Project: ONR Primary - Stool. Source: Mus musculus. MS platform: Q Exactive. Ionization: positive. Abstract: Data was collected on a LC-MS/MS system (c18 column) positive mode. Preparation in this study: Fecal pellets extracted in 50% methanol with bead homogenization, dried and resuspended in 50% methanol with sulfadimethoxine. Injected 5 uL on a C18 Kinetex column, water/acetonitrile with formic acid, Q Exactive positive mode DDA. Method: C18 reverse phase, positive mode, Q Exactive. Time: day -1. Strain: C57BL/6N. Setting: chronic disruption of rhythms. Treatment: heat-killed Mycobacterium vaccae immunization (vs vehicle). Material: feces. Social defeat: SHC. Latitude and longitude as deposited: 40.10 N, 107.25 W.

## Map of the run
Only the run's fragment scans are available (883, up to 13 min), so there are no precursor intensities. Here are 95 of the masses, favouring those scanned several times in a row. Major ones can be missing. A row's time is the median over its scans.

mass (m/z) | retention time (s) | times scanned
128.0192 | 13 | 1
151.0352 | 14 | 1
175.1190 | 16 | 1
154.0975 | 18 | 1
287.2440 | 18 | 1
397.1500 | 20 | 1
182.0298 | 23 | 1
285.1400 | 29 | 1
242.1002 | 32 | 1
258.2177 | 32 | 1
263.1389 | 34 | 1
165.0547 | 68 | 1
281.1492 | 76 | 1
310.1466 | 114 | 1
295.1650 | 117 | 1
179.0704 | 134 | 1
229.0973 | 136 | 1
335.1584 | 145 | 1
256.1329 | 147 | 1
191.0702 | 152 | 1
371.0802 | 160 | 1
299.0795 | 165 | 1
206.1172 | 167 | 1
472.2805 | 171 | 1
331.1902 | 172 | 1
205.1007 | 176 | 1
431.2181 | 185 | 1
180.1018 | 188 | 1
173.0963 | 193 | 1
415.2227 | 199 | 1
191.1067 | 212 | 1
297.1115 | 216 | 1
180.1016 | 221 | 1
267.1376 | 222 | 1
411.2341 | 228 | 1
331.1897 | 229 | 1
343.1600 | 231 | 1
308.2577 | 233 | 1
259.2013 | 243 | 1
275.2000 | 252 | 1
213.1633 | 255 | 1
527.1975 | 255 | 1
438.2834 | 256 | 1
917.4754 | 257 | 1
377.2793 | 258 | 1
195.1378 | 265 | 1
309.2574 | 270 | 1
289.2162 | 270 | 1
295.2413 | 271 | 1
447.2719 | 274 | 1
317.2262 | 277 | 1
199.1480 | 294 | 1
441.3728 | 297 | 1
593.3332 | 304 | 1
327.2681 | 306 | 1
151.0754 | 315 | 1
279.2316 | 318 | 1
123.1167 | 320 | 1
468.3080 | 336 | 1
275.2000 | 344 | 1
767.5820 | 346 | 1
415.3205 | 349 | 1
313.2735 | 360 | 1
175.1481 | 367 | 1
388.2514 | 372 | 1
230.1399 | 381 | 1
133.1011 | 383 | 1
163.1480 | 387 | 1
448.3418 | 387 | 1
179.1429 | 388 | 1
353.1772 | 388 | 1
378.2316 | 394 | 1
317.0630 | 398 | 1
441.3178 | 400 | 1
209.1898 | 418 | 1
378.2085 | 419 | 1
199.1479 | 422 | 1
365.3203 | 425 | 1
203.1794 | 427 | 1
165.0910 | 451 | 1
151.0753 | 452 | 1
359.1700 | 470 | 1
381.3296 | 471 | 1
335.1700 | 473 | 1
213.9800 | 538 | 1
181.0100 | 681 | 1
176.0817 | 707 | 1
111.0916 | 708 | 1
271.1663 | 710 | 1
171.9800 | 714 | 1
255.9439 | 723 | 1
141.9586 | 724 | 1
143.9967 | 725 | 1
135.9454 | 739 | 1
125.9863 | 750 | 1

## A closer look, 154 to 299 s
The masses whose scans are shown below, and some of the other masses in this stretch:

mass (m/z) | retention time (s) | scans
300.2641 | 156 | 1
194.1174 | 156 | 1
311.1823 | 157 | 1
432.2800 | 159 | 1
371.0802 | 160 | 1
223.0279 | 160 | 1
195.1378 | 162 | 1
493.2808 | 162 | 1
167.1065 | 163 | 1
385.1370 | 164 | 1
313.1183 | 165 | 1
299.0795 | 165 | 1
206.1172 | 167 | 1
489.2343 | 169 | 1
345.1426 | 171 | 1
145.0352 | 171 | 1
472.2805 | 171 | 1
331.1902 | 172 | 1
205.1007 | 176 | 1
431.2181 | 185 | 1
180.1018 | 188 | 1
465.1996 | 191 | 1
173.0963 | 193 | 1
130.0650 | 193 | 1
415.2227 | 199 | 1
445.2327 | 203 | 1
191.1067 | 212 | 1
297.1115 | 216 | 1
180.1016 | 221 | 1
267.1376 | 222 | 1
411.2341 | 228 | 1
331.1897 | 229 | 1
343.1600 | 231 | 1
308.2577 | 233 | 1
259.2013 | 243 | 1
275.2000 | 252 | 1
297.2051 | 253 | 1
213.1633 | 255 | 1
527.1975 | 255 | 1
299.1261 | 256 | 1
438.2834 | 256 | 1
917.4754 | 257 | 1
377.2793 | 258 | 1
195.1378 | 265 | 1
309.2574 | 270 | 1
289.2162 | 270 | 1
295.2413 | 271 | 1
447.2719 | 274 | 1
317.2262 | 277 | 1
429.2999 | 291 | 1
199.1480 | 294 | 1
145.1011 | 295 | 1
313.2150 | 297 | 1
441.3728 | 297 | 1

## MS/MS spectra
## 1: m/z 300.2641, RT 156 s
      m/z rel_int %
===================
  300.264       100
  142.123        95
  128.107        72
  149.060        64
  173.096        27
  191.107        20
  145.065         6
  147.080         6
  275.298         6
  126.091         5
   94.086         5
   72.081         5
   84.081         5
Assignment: Best ion formula, uncertain: C16H34N3O2+. This scan alone may not settle the call. Confidence 0.90.
Annotated peaks:
- 72.081 = C4H10N+
- 84.081 = C5H10N+
- 126.091 = C7H12NO+
- 128.107 = C7H14NO+
- 142.123 = C8H16NO+
- 145.065 = C10H9O+
- 147.080 = C10H11O+
- 149.060 = C9H9O2+
- 300.264 = C16H34N3O2+ (precursor)

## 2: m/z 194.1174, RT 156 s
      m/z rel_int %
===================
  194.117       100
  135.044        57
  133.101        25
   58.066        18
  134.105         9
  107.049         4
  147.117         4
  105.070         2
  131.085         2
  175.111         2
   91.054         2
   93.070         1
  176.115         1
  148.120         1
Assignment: Tentatively (4-carboxyphenyl)methyl-trimethylazanium, C[N+](C)(C)Cc1ccc(C(=O)O)cc1 (C11H16NO2, [M]+). Confidence 0.54.
Annotated peaks:
- 58.066 = C3H8N+
- 107.049 = C7H7O+ (C4H9NO lost)
- 133.101 = C10H13+ (CH3NO2 lost)
- 135.044 = C8H7O2+ (C3H9N lost)
- 194.117 = C11H16NO2+ (precursor)
Ranked candidates for C11H16NO2 [M]+:
- (4-carboxyphenyl)methyl-trimethylazanium, C[N+](C)(C)Cc1ccc(C(=O)O)cc1: 54%
- (3-carboxyphenyl)methyl-trimethylazanium, C[N+](C)(C)Cc1cccc(C(=O)O)c1: 6%
- not listed: 40%

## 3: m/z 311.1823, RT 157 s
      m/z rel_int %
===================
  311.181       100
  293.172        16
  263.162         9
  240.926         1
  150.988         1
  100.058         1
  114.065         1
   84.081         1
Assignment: Best ion formula, uncertain: C15H28NaO5+. Confidence 0.78.
Annotated peaks:
- 263.162 = C14H24NaO3+ (CH4O2 lost)
- 293.172 = C15H26NaO4+ (H2O lost)
- 311.181 = C15H28NaO5+ (precursor)

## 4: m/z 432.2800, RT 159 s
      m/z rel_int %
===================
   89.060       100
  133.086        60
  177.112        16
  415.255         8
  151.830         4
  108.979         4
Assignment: Likely Nonaethylene glycol, OCCOCCOCCOCCOCCOCCOCCOCCOCCO (C18H38O10, [M+NH4]+). Confidence 0.87. Class: Organooxygen compounds.
Annotated peaks:
- 89.060 = C4H9O2+
- 133.086 = C6H13O3+
- 177.112 = C8H17O4+
- 415.255 = C18H39O10+ (NH3 lost)
Ranked candidates for C18H38O10 [M+NH4]+:
- Nonaethylene glycol, OCCOCCOCCOCCOCCOCCOCCOCCOCCO: 87%
- not listed: 13%

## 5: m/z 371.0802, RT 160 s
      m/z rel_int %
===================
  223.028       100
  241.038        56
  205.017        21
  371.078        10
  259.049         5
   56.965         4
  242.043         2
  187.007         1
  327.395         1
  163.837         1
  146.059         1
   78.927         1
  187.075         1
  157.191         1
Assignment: Reads as metal adduct ion. Confidence 0.79.

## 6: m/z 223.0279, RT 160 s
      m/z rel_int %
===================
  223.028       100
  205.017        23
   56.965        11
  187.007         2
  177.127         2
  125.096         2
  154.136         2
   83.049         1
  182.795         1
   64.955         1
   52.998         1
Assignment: Reads as calcium adduct ion (CaC9H11O4+). Confidence 0.58.

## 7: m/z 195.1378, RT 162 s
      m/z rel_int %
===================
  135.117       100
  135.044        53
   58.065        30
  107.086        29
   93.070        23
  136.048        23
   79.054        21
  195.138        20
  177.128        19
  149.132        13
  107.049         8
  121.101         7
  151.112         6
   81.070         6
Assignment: C12H19O2+; most likely C12H18O2 as [M+H]+. No structure assigned. Confidence 0.78.
Annotated peaks:
- 79.054 = C6H7+
- 81.070 = C6H9+
- 93.070 = C7H9+
- 107.049 = C7H7O+ (C5H12O lost)
- 107.086 = C8H11+ (C4H8O2 lost)
- 121.101 = C9H13+ (C3H6O2 lost)
- 135.117 = C10H15+ (C2H4O2 lost)
- 149.132 = C11H17+ (CH2O2 lost)
- 151.112 = C10H15O+ (C2H4O lost)
- 177.128 = C12H17O+ (H2O lost)
- 195.138 = C12H19O2+ (precursor)
Ranked candidates:
- C=C(C)C1CC=C(C)C(OC(C)=O)C1 as [M+H]+: 34%
- cucurbic acid, CCC=CCC1C(O)CCC1CC(=O)O as [M+H-H2O]+: 4%
- not listed: 62%

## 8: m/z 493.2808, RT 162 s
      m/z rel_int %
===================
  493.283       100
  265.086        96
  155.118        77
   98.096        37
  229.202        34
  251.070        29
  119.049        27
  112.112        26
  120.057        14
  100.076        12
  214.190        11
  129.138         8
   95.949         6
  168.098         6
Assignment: [M+H]+ of C28H36N4O4; a weak lead is O=C1C2c3cc(ccc3OC2c2ccc(O)cc2)C2CC(O)=NCCCN1CCCCNCCCN2 or something close to it. Confidence 0.52. Class: 2-arylbenzofuran flavonoids.
Annotated peaks:
- 98.096 = C6H12N+
- 100.076 = C5H10NO+
- 112.112 = C7H14N+
- 119.049 = C8H7O+
- 120.057 = C8H8O+•
- 129.138 = C7H17N2+
- 155.118 = C8H15N2O+
- 168.098 = C4H14N3O4+
- 229.202 = C11H25N4O+
- 251.070 = C16H11O3+
- 265.086 = C17H13O3+
- 493.283 = C28H37N4O4+ (precursor)
Ranked candidates for C28H36N4O4 [M+H]+:
- O=C1C2c3cc(ccc3OC2c2ccc(O)cc2)C2CC(O)=NCCCN1CCCCNCCCN2: 35%
- O=C1CC2NCCCNCCCCN(CCCN1)C(=O)C=Cc1ccc(O)c(c1)Oc1ccc2cc1: 12%
- O=C1CC2NCCCNCCCCN(CCCN1)C(=O)C1c3c(cccc32)OC1c1ccc(O)cc1: 11%
- O=C1CC2NCCCCNCCCN(CCCN1)C(=O)C1c3cc2ccc3OC1c1ccc(O)cc1: 6%
- not listed: 36%

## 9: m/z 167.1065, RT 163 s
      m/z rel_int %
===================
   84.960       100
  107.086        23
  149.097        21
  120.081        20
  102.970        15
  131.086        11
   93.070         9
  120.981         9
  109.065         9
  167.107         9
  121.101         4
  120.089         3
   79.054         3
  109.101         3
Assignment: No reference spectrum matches. No formula scored well. Mass differences fit H2O to 149.097, 2 H2O to 131.086, C2H4O2 to 107.086. Fragments with one fitting formula: 149.097 C10H13O+, 120.081 C8H10N+, 109.065 C7H9O+, 107.086 C8H11+, 93.070 C7H9+.

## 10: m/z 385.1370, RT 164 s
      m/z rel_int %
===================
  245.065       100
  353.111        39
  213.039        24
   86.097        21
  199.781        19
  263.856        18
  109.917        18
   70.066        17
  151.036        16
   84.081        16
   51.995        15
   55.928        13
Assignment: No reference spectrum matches. Formula candidates: C18H22N2NaO6+ 0.25; C15H26KN2O7+ 0.10. Mass differences fit CH4O to 353.111. Fragments with one fitting formula: 86.097 C5H12N+, 84.081 C5H10N+, 70.066 C4H8N+.

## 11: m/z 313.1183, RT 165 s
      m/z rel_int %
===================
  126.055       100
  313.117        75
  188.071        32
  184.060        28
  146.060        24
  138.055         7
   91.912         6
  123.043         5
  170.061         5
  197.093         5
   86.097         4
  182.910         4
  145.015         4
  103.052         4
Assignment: C17H17N2O4+; most likely C17H16N2O4 as [M+H]+. No structure assigned. This scan alone may not settle the call. Confidence 0.91.
Annotated peaks:
- 123.043 = C7H7O2+
- 126.055 = C6H8NO2+
- 138.055 = C7H8NO2+
- 146.060 = C9H8NO+
- 170.061 = C11H8NO+
- 184.060 = C8H10NO4+
- 188.071 = C11H10NO2+
- 197.093 = C9H13N2O3+
- 313.117 = C17H17N2O4+ (precursor)
Ranked candidates for C17H16N2O4 [M+H]+:
- Calipyridone C, Cc1cc(O)cc(=O)n1C(Cc1c[nH]c2ccccc12)C(=O)O: 45%
- 2-(2,6-dihydroxyanilino)-3-(1H-indol-3-yl)propanoic acid, O=C(O)C(Cc1c[nH]c2ccccc12)Nc1c(O)cccc1O: 3%
- not listed: 52%

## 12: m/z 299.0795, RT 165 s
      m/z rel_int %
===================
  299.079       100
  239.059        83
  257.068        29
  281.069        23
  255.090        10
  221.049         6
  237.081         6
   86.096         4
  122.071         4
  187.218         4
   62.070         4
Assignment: Reads as metal adduct ion. Confidence 0.52.

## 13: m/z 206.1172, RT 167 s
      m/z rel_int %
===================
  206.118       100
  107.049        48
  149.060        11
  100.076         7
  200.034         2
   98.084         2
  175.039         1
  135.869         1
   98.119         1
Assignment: C12H16NO2+; most likely C12H15NO2 as [M+H]+. No structure assigned. Confidence 0.73.
Annotated peaks:
- 100.076 = C5H10NO+
- 107.049 = C7H7O+ (C5H9NO lost)
- 149.060 = C9H9O2+ (C3H7N lost)
- 206.118 = C12H16NO2+ (precursor)
Ranked candidates:
- N-cyclopropyl-3-(4-hydroxyphenyl)propanamide, O=C(CCc1ccc(O)cc1)NC1CC1 as [M+H]+: 25%
- O=C(CCc1ccc(O)cc1)NCCCO as [M+H-H2O]+ (in silico): 3%
- not listed: 72%

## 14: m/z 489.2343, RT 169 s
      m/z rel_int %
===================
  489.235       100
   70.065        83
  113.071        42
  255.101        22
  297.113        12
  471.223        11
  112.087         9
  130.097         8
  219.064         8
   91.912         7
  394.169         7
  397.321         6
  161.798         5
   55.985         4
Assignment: Best ion formula, uncertain: C24H33N4O7+. This scan alone may not settle the call. Confidence 0.73.
Annotated peaks:
- 70.065 = C4H8N+
- 112.087 = C5H10N3+
- 113.071 = C5H9N2O+
- 130.097 = C5H12N3O+
- 255.101 = C16H15O3+
- 297.113 = C18H17O4+
- 471.223 = C24H31N4O6+ (H2O lost)
- 489.235 = C24H33N4O7+ (precursor)

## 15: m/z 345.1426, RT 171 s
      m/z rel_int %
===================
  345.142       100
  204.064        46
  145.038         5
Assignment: Best ion formula, uncertain: C16H22N2NaO5+. This scan alone may not settle the call. Confidence 0.88.
Annotated peaks:
- 204.064 = C9H11NNaO3+
- 345.142 = C16H22N2NaO5+ (precursor)

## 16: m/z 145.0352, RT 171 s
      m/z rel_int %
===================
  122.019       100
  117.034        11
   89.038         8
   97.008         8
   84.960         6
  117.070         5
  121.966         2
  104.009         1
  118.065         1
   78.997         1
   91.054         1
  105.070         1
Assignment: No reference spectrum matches. No formula scored well.

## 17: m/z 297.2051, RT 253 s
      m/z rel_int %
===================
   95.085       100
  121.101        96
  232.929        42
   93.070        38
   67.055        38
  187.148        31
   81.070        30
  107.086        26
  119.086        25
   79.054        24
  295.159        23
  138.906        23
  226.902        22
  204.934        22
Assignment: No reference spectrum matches. No formula scored well. Fragments with one fitting formula: 121.101 C9H13+, 119.086 C9H11+, 107.086 C8H11+, 95.085 C7H11+, 93.070 C7H9+, 81.070 C6H9+, 79.054 C6H7+, 67.055 C5H7+.

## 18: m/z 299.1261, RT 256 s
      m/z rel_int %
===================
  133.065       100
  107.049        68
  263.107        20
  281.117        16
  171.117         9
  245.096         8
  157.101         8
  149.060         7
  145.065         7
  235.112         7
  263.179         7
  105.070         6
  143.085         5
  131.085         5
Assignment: Likely Enterolactone, O=C1OCC(Cc2cccc(O)c2)C1Cc1cccc(O)c1 (C18H18O4, [M+H]+). Confidence 0.78.
Annotated peaks:
- 105.070 = C8H9+
- 107.049 = C7H7O+
- 131.085 = C10H11+
- 133.065 = C9H9O+
- 143.085 = C11H11+
- 145.065 = C10H9O+
- 149.060 = C9H9O2+
- 157.101 = C12H13+
- 171.117 = C13H15+
- 235.112 = C17H15O+ (CH2O2 + H2O lost)
- 245.096 = C18H13O+ (3 H2O lost)
- 263.107 = C18H15O2+ (2 H2O lost)
- 281.117 = C18H17O3+ (H2O lost)
Ranked candidates for C18H18O4 [M+H]+:
- Enterolactone, O=C1OCC(Cc2cccc(O)c2)C1Cc1cccc(O)c1: 78%
- not listed: 22%

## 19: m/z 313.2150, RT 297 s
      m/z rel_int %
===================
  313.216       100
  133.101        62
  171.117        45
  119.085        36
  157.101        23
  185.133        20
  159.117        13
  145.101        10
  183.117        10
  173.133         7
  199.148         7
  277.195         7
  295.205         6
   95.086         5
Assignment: Best ion formula, uncertain: C21H29O2+. Confidence 0.81.
Annotated peaks:
- 95.086 = C7H11+
- 119.085 = C9H11+
- 133.101 = C10H13+
- 145.101 = C11H13+
- 157.101 = C12H13+
- 159.117 = C12H15+
- 171.117 = C13H15+
- 173.133 = C13H17+
- 183.117 = C14H15+
- 185.133 = C14H17+
- 199.148 = C15H19+
- 277.195 = C21H25+ (2 H2O lost)
- 295.205 = C21H27O+ (H2O lost)
- 313.216 = C21H29O2+ (precursor)

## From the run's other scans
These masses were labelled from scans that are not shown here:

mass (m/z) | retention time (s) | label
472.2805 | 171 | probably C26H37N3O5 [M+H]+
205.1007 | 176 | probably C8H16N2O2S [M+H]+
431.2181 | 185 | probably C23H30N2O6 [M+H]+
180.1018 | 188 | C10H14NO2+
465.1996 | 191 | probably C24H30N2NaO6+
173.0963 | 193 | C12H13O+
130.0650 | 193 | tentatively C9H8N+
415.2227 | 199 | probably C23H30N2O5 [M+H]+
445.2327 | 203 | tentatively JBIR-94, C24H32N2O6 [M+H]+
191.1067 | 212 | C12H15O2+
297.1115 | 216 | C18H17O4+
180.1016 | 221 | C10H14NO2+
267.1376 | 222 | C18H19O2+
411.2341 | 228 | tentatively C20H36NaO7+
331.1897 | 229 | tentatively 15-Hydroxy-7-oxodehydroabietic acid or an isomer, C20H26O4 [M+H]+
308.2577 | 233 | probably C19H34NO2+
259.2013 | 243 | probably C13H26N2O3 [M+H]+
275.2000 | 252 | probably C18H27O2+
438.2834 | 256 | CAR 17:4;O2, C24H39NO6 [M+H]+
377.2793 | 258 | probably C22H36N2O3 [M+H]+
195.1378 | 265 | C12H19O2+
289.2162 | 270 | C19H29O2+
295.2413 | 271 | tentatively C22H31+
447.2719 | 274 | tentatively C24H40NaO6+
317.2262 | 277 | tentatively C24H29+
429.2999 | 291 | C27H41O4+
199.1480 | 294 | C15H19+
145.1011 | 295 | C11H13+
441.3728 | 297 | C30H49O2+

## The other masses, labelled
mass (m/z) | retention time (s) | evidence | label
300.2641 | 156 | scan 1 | tentatively C16H34N3O2+
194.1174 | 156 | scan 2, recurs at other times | tentatively (4-carboxyphenyl)methyl-trimethylazanium, C11H16NO2 [M]+, usually a lab contaminant (perhaps background, or a peak's tail)
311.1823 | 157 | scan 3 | tentatively C15H28NaO5+
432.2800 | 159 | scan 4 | likely Nonaethylene glycol, C18H38O10 [M+NH4]+, usually a lab contaminant
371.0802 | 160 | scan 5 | probably a metal adduct ion
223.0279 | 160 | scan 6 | probably a calcium adduct ion
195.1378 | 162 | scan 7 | probably C12H18O2 [M+H]+
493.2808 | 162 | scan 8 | tentatively O=C1C2c3cc(ccc3OC2c2ccc(O)cc2)C2CC(O)=NCCCN1CCCCNCCCN2 or an isomer, C28H36N4O4 [M+H]+
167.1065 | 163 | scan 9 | no label
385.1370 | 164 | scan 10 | no label
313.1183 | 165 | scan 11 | probably C17H16N2O4 [M+H]+
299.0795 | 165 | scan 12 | probably a metal adduct ion
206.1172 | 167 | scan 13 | probably C12H15NO2 [M+H]+
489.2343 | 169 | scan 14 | tentatively C24H33N4O7+
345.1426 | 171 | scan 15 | tentatively C16H22N2NaO5+
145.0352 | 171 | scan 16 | no label
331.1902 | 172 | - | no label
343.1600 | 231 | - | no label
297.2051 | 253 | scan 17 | no label
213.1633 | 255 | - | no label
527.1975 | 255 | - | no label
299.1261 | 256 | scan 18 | likely Enterolactone, C18H18O4 [M+H]+
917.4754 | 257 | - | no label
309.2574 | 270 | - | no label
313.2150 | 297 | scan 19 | tentatively C21H29O2+